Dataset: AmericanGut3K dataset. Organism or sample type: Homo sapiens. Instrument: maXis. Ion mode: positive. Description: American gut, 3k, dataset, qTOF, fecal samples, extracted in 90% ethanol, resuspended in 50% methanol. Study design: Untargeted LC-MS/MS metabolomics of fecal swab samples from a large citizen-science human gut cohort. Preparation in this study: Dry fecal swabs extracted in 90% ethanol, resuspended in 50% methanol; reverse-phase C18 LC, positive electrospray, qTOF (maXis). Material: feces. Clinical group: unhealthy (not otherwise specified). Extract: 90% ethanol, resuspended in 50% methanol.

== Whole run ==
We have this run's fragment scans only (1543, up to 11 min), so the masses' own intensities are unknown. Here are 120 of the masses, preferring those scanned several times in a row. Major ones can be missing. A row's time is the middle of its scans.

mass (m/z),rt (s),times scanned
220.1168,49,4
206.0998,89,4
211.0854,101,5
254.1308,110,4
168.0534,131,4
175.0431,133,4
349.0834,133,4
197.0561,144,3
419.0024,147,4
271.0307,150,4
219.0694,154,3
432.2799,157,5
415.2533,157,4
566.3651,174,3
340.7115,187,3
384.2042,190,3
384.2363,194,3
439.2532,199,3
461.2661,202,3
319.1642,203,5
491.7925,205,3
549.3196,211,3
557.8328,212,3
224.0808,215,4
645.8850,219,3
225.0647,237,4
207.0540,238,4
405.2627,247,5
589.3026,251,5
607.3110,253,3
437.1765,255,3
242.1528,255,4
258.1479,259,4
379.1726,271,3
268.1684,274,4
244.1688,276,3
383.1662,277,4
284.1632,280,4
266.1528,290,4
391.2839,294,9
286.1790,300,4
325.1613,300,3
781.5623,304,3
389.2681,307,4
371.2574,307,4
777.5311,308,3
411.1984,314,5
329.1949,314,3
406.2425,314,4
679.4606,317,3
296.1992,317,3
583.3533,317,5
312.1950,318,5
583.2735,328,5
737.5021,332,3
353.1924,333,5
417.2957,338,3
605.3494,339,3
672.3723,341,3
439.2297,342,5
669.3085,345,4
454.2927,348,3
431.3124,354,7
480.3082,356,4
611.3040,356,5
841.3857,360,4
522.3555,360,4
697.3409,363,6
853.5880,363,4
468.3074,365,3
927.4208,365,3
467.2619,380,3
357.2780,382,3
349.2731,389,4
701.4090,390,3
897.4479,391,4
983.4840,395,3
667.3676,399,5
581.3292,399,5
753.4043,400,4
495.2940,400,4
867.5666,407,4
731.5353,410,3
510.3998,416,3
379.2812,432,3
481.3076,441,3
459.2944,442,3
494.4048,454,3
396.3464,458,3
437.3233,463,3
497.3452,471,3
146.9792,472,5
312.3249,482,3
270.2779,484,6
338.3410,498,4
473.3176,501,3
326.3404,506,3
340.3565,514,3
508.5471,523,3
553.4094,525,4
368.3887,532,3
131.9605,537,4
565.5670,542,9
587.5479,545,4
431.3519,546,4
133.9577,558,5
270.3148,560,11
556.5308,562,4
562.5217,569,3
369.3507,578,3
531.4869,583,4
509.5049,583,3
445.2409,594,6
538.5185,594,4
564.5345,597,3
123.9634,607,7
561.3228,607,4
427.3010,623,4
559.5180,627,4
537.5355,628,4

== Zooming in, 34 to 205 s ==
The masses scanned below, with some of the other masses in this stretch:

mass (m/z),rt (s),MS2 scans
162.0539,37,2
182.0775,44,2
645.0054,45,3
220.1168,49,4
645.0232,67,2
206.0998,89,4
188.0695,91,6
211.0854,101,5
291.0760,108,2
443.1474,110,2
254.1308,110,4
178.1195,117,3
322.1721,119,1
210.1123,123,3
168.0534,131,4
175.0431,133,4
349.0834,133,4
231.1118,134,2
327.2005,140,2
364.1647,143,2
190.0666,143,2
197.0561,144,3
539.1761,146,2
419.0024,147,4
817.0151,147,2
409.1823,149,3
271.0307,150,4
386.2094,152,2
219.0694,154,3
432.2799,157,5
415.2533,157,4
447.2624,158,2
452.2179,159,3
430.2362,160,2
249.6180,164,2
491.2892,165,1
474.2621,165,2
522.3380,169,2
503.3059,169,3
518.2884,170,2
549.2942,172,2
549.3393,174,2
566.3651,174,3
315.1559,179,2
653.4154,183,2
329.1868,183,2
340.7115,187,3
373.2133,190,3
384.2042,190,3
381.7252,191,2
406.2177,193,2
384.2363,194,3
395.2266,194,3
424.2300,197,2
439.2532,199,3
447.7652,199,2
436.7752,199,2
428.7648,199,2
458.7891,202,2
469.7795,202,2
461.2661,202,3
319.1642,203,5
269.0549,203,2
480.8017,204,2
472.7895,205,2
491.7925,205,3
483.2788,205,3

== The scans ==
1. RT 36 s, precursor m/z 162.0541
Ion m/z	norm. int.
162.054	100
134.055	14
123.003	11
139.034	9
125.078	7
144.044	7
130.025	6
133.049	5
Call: Ion formula probably C9H8NO2+.

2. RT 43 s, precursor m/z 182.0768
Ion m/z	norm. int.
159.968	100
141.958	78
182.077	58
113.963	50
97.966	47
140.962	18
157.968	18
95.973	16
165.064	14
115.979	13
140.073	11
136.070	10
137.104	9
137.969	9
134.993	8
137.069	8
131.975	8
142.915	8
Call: Reads as inorganic or metal-containing ion.

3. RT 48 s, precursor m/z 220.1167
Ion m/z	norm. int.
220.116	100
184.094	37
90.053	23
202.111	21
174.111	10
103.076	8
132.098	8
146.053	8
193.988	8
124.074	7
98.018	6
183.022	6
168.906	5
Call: [M+H]+ of C9H17NO5; a weak lead is pantothenic acid, CC(C)(CO)C(O)C(=O)NCCC(=O)O or something close to it.
Possible structures for C9H17NO5 [M+H]+ (probability):
  33% pantothenic acid, CC(C)(CO)C(O)C(=O)NCCC(=O)O
  67% something else
Peak assignments:
  m/z 90.053 C3H8NO2+ (C6H10O3 lost)
  m/z 103.076 C5H11O2+ (C4H7NO3 lost)
  m/z 124.074 C7H10NO+
  m/z 174.111 C8H16NO3+ (CH2O2 lost)
  m/z 184.094 C9H14NO3+ (2 H2O lost)
  m/z 220.116 C9H18NO5+ precursor

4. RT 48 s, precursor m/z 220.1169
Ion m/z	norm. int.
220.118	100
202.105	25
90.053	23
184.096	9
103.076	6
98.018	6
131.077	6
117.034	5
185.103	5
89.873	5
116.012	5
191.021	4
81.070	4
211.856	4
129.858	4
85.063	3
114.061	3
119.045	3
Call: [M+H]+ of C9H17NO5; best candidate, uncertain: pantothenic acid, CC(C)(CO)C(O)C(=O)NCCC(=O)O.
Possible structures for C9H17NO5 [M+H]+ (probability):
  56% pantothenic acid, CC(C)(CO)C(O)C(=O)NCCC(=O)O
  44% something else
Peak assignments:
  m/z 81.070 C6H9+ (C3H9NO5 lost)
  m/z 85.063 C5H9O+ (C4H9NO4 lost)
  m/z 90.053 C3H8NO2+ (C6H10O3 lost)
  m/z 103.076 C5H11O2+ (C4H7NO3 lost)
  m/z 117.034 C8H5O+
  m/z 184.096 C9H14NO3+ (2 H2O lost)
  m/z 202.105 C9H16NO4+ (H2O lost)
  m/z 220.118 C9H18NO5+ precursor

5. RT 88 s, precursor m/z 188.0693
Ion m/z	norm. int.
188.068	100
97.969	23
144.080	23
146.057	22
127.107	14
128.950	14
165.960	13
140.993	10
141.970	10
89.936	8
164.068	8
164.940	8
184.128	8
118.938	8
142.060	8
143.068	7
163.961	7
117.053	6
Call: Ion formula C11H10NO2+; adduct and structure open. A better scan would help confirm this.

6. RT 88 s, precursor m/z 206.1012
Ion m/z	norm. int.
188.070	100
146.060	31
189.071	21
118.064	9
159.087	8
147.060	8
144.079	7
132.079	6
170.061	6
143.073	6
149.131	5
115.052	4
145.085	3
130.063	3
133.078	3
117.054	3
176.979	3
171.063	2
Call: Ion formula probably C8H16NO5+. Another ion of the same compound would help confirm this. Much of the strong signal is not assigned to this ion.

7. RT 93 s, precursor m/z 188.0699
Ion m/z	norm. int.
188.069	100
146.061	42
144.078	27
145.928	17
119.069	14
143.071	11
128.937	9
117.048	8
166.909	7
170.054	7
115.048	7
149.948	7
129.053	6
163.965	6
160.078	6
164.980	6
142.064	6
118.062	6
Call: Ion formula C11H10NO2+; adduct and structure open.

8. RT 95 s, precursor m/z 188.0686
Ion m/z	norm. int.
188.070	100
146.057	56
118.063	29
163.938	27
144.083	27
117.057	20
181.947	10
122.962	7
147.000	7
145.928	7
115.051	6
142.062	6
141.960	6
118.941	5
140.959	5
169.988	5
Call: Ion formula C11H10NO2+; adduct and structure open. A better scan would help confirm this.

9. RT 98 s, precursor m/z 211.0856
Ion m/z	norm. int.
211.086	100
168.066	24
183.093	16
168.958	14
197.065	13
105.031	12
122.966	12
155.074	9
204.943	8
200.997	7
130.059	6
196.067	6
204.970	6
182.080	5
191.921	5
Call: Ion C13H11N2O+, likely [M+H]+ of C13H10N2O; structure open.

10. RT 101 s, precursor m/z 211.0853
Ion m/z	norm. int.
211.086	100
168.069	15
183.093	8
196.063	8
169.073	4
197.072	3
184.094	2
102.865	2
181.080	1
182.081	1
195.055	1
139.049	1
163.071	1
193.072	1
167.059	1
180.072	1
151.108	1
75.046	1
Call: Ion formula C13H11N2O+; adduct and structure open. A better scan would help confirm this.

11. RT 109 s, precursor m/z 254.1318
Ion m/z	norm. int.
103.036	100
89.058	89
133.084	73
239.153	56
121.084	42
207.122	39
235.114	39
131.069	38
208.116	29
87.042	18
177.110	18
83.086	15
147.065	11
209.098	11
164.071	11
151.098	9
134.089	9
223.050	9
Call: Likely magnesium adduct ion: MgC8H21N3O3Na+.

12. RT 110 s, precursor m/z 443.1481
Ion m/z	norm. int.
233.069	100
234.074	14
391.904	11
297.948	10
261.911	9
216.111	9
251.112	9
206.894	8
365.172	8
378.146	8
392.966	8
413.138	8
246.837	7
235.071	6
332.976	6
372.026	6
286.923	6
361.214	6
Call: Likely Pyocyanin, C[n+]1c2ccccc2nc2c([O-])cccc21 (C13H10N2O, [2M+Na]+). Class: Diazanaphthalenes. Another ion of the same compound would help confirm this.
Peak assignments:
  m/z 413.138 C25H18N4NaO+ (CH2O lost)

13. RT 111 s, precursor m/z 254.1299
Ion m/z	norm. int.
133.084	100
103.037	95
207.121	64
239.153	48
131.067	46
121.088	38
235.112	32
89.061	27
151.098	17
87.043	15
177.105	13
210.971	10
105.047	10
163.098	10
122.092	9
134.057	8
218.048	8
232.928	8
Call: No confident match or formula.

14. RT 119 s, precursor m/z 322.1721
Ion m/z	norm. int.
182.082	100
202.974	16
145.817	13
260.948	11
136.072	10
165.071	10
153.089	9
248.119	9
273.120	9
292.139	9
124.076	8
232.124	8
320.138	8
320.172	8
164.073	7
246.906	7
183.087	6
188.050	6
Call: Ion formula probably C16H24N3O4+. A better scan would help confirm this.

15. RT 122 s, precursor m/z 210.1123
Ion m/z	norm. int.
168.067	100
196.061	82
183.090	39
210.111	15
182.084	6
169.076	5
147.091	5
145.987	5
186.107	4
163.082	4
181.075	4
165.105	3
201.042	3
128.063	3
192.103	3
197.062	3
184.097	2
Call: Ion formula probably C11H16NO3+. A better scan would help confirm this.

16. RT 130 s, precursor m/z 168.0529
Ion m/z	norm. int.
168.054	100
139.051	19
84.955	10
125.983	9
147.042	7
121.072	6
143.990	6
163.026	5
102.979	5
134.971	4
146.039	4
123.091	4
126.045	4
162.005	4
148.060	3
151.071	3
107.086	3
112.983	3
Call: Not annotated.

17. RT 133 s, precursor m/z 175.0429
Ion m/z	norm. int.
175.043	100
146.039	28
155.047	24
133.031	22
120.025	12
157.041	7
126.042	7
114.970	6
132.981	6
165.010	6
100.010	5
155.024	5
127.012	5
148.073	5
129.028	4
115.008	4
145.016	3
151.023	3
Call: Precursor loses C2H2O to 133.031, C2H5NO2 to 100.010.

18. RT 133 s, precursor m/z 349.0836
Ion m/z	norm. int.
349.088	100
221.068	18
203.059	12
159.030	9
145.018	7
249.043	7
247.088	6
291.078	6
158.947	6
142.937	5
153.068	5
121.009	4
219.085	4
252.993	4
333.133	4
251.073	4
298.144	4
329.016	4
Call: Candidate ion formulas, none certain: C16H17N2O5S+, score 0.26.

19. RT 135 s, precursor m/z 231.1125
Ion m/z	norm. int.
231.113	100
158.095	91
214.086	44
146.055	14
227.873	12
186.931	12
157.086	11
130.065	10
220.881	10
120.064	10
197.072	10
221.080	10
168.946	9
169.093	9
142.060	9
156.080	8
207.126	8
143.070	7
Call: Ion C13H15N2O2+, likely [M+H]+ of C13H14N2O2; structure open.
Possible structures for C13H14N2O2 [M+H]+ (probability):
  13% Tetrahydroharman-3-carboxylic acid, CC1NC(C(=O)O)Cc2c1[nH]c1ccccc21
  9% N-[2-(2-methyl-1H-indol-3-yl)ethyl]-2-oxoacetamide, Cc1[nH]c2ccccc2c1CCNC(=O)C=O
  78% something else
Peak assignments:
  m/z 130.065 C9H8N+ (C4H7NO2 lost)
  m/z 156.080 C11H10N+ (C2H5NO2 lost)
  m/z 158.095 C11H12N+ (C2H3NO2 lost)
  m/z 214.086 C13H12NO2+ (NH3 lost)
  m/z 231.113 C13H15N2O2+ precursor

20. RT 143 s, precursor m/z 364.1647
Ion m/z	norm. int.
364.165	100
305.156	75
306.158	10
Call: Ion formula C21H22N3O3+; adduct and structure open. A better scan would help confirm this.

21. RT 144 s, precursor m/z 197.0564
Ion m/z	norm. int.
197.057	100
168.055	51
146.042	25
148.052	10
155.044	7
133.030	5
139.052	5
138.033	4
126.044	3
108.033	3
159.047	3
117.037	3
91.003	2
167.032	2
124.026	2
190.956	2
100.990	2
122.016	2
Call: Ion formula probably C11H10NaO2+. Another ion of the same compound would help confirm this.

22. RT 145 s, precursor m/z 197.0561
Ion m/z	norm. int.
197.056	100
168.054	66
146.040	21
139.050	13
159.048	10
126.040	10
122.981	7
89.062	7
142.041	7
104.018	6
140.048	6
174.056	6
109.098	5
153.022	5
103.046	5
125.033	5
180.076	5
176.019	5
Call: Ion formula probably C11H10NaO2+. Another ion of the same compound would help confirm this.

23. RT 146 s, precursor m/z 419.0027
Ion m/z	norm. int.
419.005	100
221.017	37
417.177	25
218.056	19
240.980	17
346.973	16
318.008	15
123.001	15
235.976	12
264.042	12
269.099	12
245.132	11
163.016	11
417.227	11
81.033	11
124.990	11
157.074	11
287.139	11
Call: Ion formula probably C12H19Cl3NaO8+. A better scan would help confirm this.

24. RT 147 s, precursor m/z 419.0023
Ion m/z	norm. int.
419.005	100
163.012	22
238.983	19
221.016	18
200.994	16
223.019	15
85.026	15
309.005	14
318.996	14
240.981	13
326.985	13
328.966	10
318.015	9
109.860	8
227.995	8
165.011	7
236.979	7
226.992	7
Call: [M+Na]+ of C12H19Cl3O8; a weak lead is Sucralose, OCC1OC(OC2(CCl)OC(CCl)C(O)C2O)C(O)C(O)C1Cl or something close to it. A better scan would help confirm this.
Peak assignments:
  m/z 163.012 C4H9ClNaO3+
  m/z 221.016 C6H11ClNaO5+ (C6H8Cl2O3 lost)
  m/z 240.981 C11H7Cl2O2+
  m/z 309.005 C9H16Cl3O5+ (C3H3NaO3 lost)
  m/z 318.996 C9H13Cl2O8+ (C3H6ClNa lost)
  m/z 419.005 C12H19Cl3NaO8+ precursor

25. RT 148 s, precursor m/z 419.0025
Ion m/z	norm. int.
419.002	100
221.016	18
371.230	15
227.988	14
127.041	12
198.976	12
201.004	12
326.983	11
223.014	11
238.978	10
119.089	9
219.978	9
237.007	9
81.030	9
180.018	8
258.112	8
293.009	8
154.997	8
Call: Ion formula probably C12H19Cl3NaO8+. A better scan would help confirm this.

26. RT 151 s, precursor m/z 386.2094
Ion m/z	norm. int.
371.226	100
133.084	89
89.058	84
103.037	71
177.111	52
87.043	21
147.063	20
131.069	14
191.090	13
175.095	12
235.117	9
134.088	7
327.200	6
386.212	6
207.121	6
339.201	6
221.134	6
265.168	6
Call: Likely magnesium adduct ion: MgC13H34N2O9+.

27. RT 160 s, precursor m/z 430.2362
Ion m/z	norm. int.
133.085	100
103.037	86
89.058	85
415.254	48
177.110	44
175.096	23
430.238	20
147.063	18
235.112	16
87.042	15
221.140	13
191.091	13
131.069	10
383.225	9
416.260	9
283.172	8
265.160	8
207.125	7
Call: Candidate ion formulas, none certain: C20H36N3O5S+, score 0.31. By mass alone: 103.037 C4H7O3+, 89.058 C4H9O2+, 87.042 C4H7O2+.

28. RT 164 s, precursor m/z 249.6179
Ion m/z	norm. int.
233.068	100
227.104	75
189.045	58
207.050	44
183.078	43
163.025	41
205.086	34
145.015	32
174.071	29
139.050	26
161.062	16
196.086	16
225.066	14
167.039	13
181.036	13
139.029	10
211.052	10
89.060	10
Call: Unassigned.

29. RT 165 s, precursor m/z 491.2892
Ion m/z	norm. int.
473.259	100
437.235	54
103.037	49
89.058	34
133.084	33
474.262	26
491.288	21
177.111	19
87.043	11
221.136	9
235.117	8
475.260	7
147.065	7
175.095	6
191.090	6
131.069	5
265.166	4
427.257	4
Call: Ion formula probably C28H44O5P+. This spectrum alone may not be enough to confirm it. Much of the strong signal is not assigned to this ion.

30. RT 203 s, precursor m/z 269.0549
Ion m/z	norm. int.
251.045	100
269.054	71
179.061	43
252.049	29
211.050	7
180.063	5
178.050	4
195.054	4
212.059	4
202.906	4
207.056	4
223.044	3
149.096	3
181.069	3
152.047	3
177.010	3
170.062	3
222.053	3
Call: [M+H]+ of C14H8N2O4; best candidate, uncertain: Phenazine-1,6-dicarboxylic acid, O=C(O)c1cccc2nc3c(C(=O)O)cccc3nc12. Class: Diazanaphthalenes. A better scan would help confirm this.
Possible structures for C14H8N2O4 [M+H]+ (probability):
  64% Phenazine-1,6-dicarboxylic acid, O=C(O)c1cccc2nc3c(C(=O)O)cccc3nc12
  36% something else
Peak assignments:
  m/z 195.054 C12H7N2O+ (C2H2O3 lost)
  m/z 211.050 C12H7N2O2+ (C2H2O2 lost)
  m/z 269.054 C14H9N2O4+ precursor

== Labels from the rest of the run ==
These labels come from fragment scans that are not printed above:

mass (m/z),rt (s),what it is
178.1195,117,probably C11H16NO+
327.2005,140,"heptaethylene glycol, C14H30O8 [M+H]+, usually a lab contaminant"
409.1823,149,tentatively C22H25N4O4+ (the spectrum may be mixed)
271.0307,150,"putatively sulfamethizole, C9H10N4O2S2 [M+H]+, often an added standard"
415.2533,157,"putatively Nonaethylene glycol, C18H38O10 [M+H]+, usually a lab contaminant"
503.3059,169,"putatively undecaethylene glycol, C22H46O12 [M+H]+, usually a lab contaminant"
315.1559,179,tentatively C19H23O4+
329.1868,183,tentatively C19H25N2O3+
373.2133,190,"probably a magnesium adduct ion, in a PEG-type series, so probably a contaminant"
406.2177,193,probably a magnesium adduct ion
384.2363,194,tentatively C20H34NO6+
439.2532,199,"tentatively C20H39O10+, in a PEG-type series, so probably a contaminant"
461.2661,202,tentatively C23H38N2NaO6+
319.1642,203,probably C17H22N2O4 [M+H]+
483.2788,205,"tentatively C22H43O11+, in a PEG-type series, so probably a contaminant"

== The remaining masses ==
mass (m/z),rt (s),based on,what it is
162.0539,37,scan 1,tentatively C9H8NO2+
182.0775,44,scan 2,probably an inorganic or metal-containing ion
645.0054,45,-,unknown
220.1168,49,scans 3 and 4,"tentatively pantothenic acid or an isomer, C9H17NO5 [M+H]+"
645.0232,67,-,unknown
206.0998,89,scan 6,tentatively C8H16NO5+ (the spectrum may be mixed)
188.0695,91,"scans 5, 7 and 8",probably C11H10NO2+
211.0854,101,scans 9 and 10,probably C13H10N2O [M+H]+
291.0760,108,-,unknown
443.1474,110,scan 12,"likely Pyocyanin, C13H10N2O [2M+Na]+"
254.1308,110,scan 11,probably a magnesium adduct ion
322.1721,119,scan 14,tentatively C16H24N3O4+
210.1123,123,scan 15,tentatively C11H16NO3+
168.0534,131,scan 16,unknown
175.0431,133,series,"likely a PEG-type polymer or detergent, one of a series 44.026 Da apart in neutral mass"
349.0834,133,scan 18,unknown
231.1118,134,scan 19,probably C13H14N2O2 [M+H]+
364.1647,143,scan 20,probably C21H22N3O3+
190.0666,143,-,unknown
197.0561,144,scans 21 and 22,"tentatively C11H10NaO2+, in a PEG-type series, so probably a contaminant"
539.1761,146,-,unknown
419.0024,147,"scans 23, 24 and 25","tentatively Sucralose or an isomer, C12H19Cl3O8 [M+Na]+"
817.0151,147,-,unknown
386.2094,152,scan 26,probably a magnesium adduct ion
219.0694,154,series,"likely a PEG-type polymer or detergent, one of a series 44.026 Da apart in neutral mass"
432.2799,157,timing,"probably [M+NH4]+ of the molecule that gives 415.2533 (putatively Nonaethylene glycol), usually a lab contaminant"
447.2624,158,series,"likely a PEG-type polymer or detergent, one of a series 44.026 Da apart in neutral mass"
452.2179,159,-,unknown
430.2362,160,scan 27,unknown
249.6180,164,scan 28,unknown
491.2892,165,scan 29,"tentatively C28H44O5P+ (the spectrum may be mixed), in a PEG-type series, so probably a contaminant"
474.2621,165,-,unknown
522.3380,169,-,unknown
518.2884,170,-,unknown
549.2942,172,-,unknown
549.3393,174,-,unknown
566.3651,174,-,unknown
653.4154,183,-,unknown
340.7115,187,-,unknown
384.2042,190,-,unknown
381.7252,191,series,"likely a PEG-type polymer or detergent, one of a series 44.026 Da apart in neutral mass"
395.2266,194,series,"likely a PEG-type polymer or detergent, one of a series 44.026 Da apart in neutral mass"
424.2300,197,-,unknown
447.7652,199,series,"likely a PEG-type polymer or detergent, one of a series 44.026 Da apart in neutral mass"
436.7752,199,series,"likely a PEG-type polymer or detergent, one of a series 44.026 Da apart in neutral mass"
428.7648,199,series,"likely a PEG-type polymer or detergent, one of a series 44.026 Da apart in neutral mass"
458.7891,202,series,"likely a PEG-type polymer or detergent, one of a series 44.026 Da apart in neutral mass"
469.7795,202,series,"likely a PEG-type polymer or detergent, one of a series 44.026 Da apart in neutral mass"
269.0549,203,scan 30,"tentatively Phenazine-1,6-dicarboxylic acid, C14H8N2O4 [M+H]+"
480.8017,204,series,"likely a PEG-type polymer or detergent, one of a series 44.026 Da apart in neutral mass"
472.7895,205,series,"likely a PEG-type polymer or detergent, one of a series 44.026 Da apart in neutral mass"
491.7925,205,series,"likely a PEG-type polymer or detergent, one of a series 44.026 Da apart in neutral mass"

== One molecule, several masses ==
- At 157 s, 2 masses probably come from one molecule, putatively Nonaethylene glycol (C18H38O10), usually a lab contaminant: 415.2533 [M+H]+ and 432.2799 [M+NH4]+.